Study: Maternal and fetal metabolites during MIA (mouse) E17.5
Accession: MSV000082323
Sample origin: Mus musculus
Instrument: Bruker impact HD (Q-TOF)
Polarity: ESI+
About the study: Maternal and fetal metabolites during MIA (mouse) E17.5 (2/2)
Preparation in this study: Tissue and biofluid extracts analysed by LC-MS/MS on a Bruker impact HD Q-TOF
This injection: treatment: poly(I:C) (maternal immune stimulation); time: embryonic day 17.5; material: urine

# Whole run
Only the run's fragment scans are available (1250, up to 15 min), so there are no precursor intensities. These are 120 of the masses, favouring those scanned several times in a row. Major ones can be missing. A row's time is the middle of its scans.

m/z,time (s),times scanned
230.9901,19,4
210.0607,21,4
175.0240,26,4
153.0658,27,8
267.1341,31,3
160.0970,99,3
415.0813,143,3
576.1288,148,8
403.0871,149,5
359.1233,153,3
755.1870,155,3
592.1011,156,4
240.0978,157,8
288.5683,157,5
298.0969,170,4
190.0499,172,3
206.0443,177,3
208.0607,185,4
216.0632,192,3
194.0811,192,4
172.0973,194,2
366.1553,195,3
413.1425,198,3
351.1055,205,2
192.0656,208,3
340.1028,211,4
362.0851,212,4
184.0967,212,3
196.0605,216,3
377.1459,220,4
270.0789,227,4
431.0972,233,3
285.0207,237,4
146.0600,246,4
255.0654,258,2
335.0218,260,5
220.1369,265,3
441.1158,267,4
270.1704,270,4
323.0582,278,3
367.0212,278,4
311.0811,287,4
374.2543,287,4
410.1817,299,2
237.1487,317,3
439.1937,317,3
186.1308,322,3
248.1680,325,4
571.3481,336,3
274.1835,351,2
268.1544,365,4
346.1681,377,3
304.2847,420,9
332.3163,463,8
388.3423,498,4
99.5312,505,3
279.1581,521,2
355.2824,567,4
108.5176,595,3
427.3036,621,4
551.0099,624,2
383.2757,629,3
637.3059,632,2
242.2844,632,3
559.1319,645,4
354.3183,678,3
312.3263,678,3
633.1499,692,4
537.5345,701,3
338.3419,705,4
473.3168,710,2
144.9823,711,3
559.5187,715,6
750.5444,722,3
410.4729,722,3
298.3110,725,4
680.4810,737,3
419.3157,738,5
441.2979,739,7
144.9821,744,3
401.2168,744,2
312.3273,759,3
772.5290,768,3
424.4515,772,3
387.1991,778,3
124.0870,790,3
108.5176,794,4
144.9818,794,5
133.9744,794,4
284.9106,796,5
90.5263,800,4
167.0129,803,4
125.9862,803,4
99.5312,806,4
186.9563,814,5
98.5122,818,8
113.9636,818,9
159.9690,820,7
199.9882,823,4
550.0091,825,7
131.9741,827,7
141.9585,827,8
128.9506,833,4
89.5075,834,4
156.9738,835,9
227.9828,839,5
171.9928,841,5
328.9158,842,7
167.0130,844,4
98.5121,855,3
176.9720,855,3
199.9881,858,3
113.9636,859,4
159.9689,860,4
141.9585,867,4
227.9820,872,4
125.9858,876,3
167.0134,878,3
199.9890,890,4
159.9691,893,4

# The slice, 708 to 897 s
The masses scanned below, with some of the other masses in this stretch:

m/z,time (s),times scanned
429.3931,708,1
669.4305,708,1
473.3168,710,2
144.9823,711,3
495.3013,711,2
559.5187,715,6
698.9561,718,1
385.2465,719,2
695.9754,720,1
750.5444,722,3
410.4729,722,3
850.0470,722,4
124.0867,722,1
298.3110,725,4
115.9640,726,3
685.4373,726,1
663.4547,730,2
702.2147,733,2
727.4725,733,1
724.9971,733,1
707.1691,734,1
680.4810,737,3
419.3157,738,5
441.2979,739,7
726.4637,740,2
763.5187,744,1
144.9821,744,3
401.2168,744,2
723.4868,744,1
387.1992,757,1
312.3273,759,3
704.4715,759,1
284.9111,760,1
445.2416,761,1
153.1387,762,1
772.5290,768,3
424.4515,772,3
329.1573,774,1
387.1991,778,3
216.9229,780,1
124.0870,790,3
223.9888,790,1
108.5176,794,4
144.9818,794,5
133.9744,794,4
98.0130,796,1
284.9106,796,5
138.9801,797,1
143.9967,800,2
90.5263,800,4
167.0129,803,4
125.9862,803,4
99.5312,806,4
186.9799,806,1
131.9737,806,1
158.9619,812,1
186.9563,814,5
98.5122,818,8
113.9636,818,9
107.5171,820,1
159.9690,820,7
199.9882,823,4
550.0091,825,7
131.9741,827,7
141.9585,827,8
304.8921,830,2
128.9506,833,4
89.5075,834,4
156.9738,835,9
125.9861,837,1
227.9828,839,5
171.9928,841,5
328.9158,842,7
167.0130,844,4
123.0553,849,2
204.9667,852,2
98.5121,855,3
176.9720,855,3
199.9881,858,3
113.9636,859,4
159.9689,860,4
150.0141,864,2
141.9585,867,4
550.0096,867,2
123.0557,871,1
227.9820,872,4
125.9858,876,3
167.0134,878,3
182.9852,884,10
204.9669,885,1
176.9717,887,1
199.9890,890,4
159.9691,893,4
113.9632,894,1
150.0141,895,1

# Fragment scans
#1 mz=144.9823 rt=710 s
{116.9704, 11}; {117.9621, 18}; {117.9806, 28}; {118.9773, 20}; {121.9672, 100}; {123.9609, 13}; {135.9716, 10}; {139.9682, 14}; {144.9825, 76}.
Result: Tentative composition C2H7ClO3P+. A better scan would help confirm this. Some main peaks are unassigned, so the spectrum may be mixed.

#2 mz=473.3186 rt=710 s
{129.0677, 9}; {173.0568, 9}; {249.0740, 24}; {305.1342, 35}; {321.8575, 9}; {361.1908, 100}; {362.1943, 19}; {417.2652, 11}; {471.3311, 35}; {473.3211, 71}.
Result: Composition C29H46O3P+; not identified further. A better scan would help confirm this.

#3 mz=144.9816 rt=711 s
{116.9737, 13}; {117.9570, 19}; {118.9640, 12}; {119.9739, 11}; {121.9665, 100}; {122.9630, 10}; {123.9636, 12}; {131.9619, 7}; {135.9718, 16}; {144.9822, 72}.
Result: Tentative composition C2H7ClO3P+. A better scan would help confirm this. Some main peaks are unassigned, so the spectrum may be mixed.

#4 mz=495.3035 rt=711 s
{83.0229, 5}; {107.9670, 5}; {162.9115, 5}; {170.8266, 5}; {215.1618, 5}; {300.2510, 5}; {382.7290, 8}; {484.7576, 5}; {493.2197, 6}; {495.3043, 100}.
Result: Tentative composition C29H45NaO3P+. This ion alone may not settle the call.

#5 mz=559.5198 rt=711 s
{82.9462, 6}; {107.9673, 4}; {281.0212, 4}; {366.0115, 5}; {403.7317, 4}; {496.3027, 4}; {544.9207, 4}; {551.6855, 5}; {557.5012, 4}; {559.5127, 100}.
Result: Tentative composition C34H68N2NaO2+. This ion alone may not settle the call.

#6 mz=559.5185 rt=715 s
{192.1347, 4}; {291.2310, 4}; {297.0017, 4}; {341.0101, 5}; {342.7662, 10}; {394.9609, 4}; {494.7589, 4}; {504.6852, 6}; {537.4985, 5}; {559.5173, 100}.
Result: Tentative composition C34H68N2NaO2+. This ion alone may not settle the call.

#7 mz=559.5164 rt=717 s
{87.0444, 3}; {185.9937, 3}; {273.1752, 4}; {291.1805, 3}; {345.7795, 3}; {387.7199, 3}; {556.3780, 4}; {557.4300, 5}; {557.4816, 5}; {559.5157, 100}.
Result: Tentative composition C34H68N2NaO2+. This ion alone may not settle the call.

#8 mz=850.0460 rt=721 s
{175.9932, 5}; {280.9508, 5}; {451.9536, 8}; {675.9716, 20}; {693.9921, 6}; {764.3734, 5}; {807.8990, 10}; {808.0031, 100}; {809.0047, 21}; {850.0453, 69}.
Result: Precursor loses C3H6 to 808.0031.

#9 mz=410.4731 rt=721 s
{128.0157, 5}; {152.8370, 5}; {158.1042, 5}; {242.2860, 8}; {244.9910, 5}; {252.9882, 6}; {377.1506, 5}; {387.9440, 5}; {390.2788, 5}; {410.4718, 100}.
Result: Tentative composition C28H60N+.

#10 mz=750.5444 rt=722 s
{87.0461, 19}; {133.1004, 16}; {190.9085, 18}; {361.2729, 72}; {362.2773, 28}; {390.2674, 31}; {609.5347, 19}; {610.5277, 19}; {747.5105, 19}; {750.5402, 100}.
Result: Tentative composition C43H77NO7P+.

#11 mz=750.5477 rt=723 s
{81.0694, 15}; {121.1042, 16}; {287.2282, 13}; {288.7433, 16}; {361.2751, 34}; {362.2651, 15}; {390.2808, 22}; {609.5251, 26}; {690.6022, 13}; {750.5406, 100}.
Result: Tentative composition C43H77NO7P+. A better scan would help confirm this.

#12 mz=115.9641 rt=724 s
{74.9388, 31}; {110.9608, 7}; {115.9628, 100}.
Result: Likely inorganic or metal-containing ion. A better scan would help confirm this.

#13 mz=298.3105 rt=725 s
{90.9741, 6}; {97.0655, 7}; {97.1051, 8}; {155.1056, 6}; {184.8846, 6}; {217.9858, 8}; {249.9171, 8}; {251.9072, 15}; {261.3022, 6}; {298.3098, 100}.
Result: Tentative composition C19H40NO+.

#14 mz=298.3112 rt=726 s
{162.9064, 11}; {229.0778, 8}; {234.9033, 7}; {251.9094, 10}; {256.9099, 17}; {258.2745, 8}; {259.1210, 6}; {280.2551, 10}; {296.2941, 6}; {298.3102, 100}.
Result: Tentative composition C19H40NO+.

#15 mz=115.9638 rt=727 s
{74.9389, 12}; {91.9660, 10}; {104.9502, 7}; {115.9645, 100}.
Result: Likely inorganic or metal-containing ion. A better scan would help confirm this.

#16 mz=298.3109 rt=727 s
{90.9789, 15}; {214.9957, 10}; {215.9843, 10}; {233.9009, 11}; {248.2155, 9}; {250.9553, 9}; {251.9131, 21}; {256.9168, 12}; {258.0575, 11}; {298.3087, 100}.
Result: Tentative composition C19H40NO+.

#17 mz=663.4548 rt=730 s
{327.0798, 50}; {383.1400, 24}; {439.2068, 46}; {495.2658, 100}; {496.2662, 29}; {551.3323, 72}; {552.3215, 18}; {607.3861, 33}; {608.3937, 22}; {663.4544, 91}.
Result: [M+H]+ of C42H63O4P. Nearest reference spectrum Tris(2,4-di-tert-butylphenyl)phosphate, CC(C)(C)c1cc(C(C)(C)C)ccc1OP(=O)(Oc1ccc(C(C)(C)C)cc1C(C)(C)C)Oc1ccc(C(C)(C)C)cc1C(C)(C)C; the fit is partial, so an isomer is as likely.
Fragment ions: 383.1400 C22H24O4P+ | 439.2068 C26H32O4P+ | 495.2658 C30H40O4P+ | 551.3323 C34H48O4P+ | 663.4544 precursor

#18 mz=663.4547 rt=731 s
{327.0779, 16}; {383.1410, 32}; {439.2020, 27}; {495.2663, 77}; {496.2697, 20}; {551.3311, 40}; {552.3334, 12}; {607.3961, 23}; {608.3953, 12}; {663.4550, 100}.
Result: Tentative: Tris(2,4-di-tert-butylphenyl)phosphate (C42H63O4P, [M+H]+), CC(C)(C)c1ccc(OP(=O)(Oc2ccc(C(C)(C)C)cc2C(C)(C)C)Oc2ccc(C(C)(C)C)cc2C(C)(C)C)c(C(C)(C)C)c1, or a close isomer.
Fragment ions: 383.1410 C22H24O4P+ | 439.2020 C26H32O4P+ | 495.2663 C30H40O4P+ | 551.3311 C34H48O4P+ | 607.3961 C38H56O4P+ (C4H8 lost) | 663.4550 precursor

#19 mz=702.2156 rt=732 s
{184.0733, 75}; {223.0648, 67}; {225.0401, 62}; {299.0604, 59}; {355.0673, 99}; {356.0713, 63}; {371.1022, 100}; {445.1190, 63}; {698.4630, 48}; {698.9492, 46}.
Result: Likely siloxane background ion. A better scan would help confirm this.

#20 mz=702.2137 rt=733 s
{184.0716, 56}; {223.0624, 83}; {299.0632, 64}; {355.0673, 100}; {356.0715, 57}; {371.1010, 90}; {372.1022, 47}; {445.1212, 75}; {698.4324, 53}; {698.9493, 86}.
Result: Likely siloxane background ion. A better scan would help confirm this.

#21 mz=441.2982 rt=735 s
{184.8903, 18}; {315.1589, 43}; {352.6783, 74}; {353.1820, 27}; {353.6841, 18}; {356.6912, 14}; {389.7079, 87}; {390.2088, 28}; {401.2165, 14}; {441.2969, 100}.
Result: Composition C26H42NaO4+; not identified further. This ion alone may not settle the call. Some main peaks are unassigned, so the spectrum may be mixed.

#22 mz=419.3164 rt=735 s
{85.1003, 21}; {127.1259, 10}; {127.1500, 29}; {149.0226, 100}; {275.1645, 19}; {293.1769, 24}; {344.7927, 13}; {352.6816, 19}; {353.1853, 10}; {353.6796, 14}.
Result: Composition C26H43O4+; not identified further.
Fragment ions: 85.1003 C6H13+ | 149.0226 C8H5O3+ | 275.1645 C17H23O3+ | 293.1769 C17H25O4+

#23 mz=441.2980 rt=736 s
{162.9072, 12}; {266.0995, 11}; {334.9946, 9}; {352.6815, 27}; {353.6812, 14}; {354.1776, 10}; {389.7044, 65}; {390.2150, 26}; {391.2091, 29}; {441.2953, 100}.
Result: Composition C26H42NaO4+; not identified further. This ion alone may not settle the call. Some main peaks are unassigned, so the spectrum may be mixed.

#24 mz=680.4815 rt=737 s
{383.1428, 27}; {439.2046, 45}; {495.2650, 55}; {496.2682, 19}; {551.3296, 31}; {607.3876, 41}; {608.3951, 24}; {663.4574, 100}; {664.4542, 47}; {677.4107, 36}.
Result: Tentative composition C42H67NO4P+.
Fragment ions: 383.1428 C22H24O4P+ | 439.2046 C26H32O4P+ | 495.2650 C30H40O4P+ | 551.3296 C34H48O4P+ | 607.3876 C38H56O4P+ (C4H11N lost) | 663.4574 C42H64O4P+ (NH3 lost) | 664.4542 C41H63NO4P+ (CH4 lost)

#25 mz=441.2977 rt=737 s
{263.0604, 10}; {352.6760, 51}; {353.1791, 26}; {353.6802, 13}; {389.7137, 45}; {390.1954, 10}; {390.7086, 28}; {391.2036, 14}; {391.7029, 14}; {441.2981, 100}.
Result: Composition C26H42NaO4+; not identified further. This ion alone may not settle the call. Some main peaks are unassigned, so the spectrum may be mixed.

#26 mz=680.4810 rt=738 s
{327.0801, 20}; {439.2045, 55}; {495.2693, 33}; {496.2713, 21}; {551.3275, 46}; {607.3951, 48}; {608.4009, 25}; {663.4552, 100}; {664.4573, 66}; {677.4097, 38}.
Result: Likely Tris(2,4-di-tert-butylphenyl)phosphate, CC(C)(C)c1ccc(OP(=O)(Oc2ccc(C(C)(C)C)cc2C(C)(C)C)Oc2ccc(C(C)(C)C)cc2C(C)(C)C)c(C(C)(C)C)c1 or a close isomer (C42H63O4P, [M+NH4]+).
Candidates for C42H63O4P [M+NH4]+, with the chance of each: Tris(2,4-di-tert-butylphenyl)phosphate, CC(C)(C)c1ccc(OP(=O)(Oc2ccc(C(C)(C)C)cc2C(C)(C)C)Oc2ccc(C(C)(C)C)cc2C(C)(C)C)c(C(C)(C)C)c1, p=37% | not listed, p=63%
Fragment ions: 439.2045 C26H32O4P+ | 495.2693 C30H40O4P+ | 551.3275 C34H48O4P+ | 607.3951 C38H56O4P+ (C4H11N lost) | 663.4552 C42H64O4P+ (NH3 lost)

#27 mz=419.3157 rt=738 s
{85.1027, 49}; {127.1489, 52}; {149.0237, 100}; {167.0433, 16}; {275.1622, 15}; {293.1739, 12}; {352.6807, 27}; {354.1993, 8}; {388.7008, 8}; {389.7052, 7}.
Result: Ion C26H43O4+, likely [M+H]+ of C26H42O4; structure open. Likely class: Benzene and substituted derivatives.
Fragment ions: 127.1489 C9H19+ | 149.0237 C8H5O3+ | 275.1622 C17H23O3+ | 293.1739 C17H25O4+

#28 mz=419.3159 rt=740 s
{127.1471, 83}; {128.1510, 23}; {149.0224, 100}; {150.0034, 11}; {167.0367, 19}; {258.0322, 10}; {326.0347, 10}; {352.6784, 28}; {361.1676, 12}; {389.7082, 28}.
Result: Composition C26H43O4+; not identified further.
Candidates for C26H42O4 [M+H]+, with the chance of each: Diisononyl phthalate, CC(C)CCCCCCOC(=O)c1ccccc1C(=O)OCCCCCCC(C)C, p=25% | bis(4,5-dimethylheptyl) benzene-1,2-dicarboxylate, CCC(C)C(C)CCCOC(=O)c1ccccc1C(=O)OCCCC(C)C(C)CC, p=5% | bis(3,4,4-trimethylhexyl) benzene-1,2-dicarboxylate, CCC(C)(C)C(C)CCOC(=O)c1ccccc1C(=O)OCCC(C)C(C)(C)CC, p=4% | bis(4,5,5-trimethylhexyl) benzene-1,2-dicarboxylate, CC(CCCOC(=O)c1ccccc1C(=O)OCCCC(C)C(C)(C)C)C(C)(C)C, p=4% | Octyl decyl phthalate, CCCCCCCCCCOC(=O)c1ccccc1C(=O)OCCCCCCCC, p=4% | not listed, p=58%
Fragment ions: 127.1471 C9H19+ | 149.0224 C8H5O3+

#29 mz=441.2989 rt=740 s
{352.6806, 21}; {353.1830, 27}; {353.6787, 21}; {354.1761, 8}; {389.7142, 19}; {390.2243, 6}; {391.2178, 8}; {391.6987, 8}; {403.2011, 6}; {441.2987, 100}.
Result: Elutes with scan 27, and the two masses fit one molecule, C26H42O4, as [M+H]+ there and [M+Na]+ here. That would make the ion C26H42NaO4+.

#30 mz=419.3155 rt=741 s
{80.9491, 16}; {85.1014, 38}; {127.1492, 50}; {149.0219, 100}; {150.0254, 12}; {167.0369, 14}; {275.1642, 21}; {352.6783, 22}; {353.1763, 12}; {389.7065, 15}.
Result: Ion C26H43O4+, likely [M+H]+ of C26H42O4; structure open.

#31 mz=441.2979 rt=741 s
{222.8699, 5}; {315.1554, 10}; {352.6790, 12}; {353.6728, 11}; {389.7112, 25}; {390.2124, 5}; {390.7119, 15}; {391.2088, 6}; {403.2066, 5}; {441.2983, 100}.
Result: Appears at about the same time as scan 27, and together they fit one molecule, C26H42O4, as [M+H]+ there and [M+Na]+ here. That would make the ion C26H42NaO4+.

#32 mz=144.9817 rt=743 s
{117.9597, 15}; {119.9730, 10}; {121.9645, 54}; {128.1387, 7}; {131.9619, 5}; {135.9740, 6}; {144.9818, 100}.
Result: Likely inorganic or metal-containing ion.

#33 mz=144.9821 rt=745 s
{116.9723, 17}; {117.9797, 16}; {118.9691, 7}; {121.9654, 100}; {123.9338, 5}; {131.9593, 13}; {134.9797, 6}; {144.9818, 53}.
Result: Likely inorganic or metal-containing ion.

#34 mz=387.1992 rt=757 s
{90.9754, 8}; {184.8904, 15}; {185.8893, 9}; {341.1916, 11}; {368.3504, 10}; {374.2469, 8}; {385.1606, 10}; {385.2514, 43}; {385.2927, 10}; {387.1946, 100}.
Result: Precursor loses CH2O2 to 341.1916.

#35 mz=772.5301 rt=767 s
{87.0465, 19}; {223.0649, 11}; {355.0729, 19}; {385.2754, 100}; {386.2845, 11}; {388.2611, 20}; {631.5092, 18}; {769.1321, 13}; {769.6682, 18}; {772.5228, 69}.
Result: Composition C45H75NO7P+; not identified further.
Fragment ions: 385.2754 C25H37O3+ | 631.5092 C43H67O3+ | 772.5228 precursor

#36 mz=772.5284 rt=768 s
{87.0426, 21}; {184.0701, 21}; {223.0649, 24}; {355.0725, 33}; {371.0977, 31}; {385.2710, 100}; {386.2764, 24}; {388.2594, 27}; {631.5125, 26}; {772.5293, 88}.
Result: Composition C45H75NO7P+; not identified further. Likely class: Glycerophospholipids.
Fragment ions: 388.2594 C20H39NO4P+ | 631.5125 C43H67O3+ | 772.5293 precursor

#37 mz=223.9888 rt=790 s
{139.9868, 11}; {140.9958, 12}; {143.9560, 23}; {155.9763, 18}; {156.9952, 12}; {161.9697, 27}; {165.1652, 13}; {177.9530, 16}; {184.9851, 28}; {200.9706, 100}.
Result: Likely inorganic or metal-containing ion. A better scan would help confirm this.

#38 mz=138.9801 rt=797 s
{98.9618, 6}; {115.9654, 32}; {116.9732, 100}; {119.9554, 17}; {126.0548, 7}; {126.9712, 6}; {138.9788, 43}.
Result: Likely inorganic or metal-containing ion.

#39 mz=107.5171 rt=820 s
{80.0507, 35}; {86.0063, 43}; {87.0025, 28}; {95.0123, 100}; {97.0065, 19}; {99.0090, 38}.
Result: No confident match or formula.

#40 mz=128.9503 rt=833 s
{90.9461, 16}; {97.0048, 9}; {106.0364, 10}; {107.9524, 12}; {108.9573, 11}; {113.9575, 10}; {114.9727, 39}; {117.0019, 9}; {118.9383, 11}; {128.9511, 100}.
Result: Tentative composition C2H3Cl2O2+.

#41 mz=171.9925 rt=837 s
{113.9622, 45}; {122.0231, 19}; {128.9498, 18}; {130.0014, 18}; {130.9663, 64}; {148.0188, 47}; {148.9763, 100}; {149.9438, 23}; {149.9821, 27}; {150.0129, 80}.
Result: Reads as iron adduct ion (FeC4H8N2O2+). A better scan would help confirm this.

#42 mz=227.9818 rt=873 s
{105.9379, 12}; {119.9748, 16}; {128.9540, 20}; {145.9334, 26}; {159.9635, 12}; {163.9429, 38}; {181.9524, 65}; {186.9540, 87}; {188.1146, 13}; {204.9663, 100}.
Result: Likely inorganic or metal-containing ion.

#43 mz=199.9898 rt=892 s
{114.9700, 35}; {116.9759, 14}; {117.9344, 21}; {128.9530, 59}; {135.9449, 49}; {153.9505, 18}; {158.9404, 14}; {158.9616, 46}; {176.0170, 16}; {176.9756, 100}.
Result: Likely inorganic or metal-containing ion.

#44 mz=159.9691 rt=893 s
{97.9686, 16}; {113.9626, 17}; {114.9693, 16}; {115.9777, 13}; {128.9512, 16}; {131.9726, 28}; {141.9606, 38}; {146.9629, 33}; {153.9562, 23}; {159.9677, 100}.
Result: Likely inorganic or metal-containing ion.

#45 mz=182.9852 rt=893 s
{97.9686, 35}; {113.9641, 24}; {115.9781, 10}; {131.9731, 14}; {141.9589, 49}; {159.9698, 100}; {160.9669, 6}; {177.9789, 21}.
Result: Likely inorganic or metal-containing ion.

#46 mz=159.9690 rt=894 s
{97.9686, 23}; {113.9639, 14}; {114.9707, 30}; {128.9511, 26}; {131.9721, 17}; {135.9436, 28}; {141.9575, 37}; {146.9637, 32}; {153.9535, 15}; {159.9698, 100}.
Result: Likely inorganic or metal-containing ion.

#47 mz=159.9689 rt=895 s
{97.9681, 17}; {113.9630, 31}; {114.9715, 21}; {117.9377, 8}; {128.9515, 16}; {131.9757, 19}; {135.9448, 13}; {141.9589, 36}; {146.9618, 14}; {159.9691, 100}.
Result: Likely inorganic or metal-containing ion.

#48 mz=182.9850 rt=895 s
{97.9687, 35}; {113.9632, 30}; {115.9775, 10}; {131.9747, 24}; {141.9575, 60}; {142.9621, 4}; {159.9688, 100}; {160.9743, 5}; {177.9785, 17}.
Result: Likely inorganic or metal-containing ion.

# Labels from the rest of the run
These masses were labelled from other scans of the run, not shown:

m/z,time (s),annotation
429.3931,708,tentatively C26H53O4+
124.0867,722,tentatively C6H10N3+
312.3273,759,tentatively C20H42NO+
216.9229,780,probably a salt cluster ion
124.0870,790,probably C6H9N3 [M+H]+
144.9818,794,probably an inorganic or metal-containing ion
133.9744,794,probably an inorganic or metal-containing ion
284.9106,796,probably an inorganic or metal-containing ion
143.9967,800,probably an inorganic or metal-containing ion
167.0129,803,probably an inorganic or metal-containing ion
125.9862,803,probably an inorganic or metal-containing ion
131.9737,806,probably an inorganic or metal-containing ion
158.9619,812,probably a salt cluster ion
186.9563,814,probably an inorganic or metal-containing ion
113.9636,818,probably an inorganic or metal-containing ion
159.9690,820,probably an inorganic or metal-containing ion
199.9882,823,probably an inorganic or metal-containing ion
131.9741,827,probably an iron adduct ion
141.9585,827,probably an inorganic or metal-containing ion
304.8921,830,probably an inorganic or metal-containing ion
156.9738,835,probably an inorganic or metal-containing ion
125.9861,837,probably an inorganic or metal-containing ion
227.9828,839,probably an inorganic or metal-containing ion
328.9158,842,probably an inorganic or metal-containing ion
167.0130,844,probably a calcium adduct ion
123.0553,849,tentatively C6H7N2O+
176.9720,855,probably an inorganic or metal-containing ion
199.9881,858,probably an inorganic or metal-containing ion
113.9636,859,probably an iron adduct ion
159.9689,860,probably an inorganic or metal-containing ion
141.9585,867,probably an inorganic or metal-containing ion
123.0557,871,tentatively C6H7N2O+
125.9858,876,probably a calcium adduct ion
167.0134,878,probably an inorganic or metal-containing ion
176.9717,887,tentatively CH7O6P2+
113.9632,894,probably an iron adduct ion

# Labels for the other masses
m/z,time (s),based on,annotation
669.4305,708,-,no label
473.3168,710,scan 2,probably C29H46O3P+
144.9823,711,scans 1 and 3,tentatively C2H7ClO3P+ (the spectrum may be mixed)
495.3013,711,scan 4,tentatively C29H45NaO3P+
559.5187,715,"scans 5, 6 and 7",tentatively C34H68N2NaO2+
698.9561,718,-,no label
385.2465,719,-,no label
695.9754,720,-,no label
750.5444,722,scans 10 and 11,tentatively C43H77NO7P+
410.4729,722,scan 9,tentatively C28H60N+
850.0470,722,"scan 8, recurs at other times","no label (perhaps background, or a peak's tail)"
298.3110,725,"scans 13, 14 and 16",tentatively C19H40NO+
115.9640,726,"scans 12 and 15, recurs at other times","probably an inorganic or metal-containing ion (perhaps background, or a peak's tail)"
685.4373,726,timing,"probably [M+Na]+ of the molecule that gives 663.4547 (tentatively Tris(2,4-di-tert-butylphenyl)phosphate or an isomer), usually a lab contaminant"
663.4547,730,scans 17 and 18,"tentatively Tris(2,4-di-tert-butylphenyl)phosphate or an isomer, C42H63O4P [M+H]+, usually a lab contaminant"
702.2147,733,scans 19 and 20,probably a siloxane background ion
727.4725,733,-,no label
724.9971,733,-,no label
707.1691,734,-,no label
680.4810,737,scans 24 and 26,"likely Tris(2,4-di-tert-butylphenyl)phosphate or an isomer, C42H63O4P [M+NH4]+, usually a lab contaminant"
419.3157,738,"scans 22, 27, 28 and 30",probably C26H42O4 [M+H]+
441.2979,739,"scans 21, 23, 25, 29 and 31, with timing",probably [M+Na]+ of the molecule that gives 419.3157 (C26H42O4)
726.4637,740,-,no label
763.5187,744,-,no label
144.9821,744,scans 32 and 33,probably an inorganic or metal-containing ion
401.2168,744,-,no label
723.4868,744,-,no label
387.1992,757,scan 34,no label
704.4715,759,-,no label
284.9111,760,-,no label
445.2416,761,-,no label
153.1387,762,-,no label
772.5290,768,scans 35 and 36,C45H75NO7P+
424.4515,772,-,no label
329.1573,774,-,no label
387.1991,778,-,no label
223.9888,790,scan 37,probably an inorganic or metal-containing ion
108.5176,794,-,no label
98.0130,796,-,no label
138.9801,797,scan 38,probably an inorganic or metal-containing ion
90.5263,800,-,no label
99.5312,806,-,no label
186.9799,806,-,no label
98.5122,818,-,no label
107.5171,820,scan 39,no label
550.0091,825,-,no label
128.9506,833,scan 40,tentatively C2H3Cl2O2+
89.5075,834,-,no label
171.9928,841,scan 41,probably an iron adduct ion
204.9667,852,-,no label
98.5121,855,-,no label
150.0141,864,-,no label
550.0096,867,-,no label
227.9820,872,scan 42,probably an inorganic or metal-containing ion
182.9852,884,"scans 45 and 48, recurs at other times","probably an inorganic or metal-containing ion (perhaps background, or a peak's tail)"
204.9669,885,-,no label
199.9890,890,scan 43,probably an inorganic or metal-containing ion
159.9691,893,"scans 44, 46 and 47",probably an inorganic or metal-containing ion
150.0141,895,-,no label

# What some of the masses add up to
- At 730 s, 2 masses probably come from one molecule, tentatively Tris(2,4-di-tert-butylphenyl)phosphate or an isomer (C42H63O4P), usually a lab contaminant: 663.4547 [M+H]+ and 685.4373 [M+Na]+.
- At 738 s, 2 masses probably come from one molecule, C26H42O4: 419.3157 [M+H]+ and 441.2979 [M+Na]+.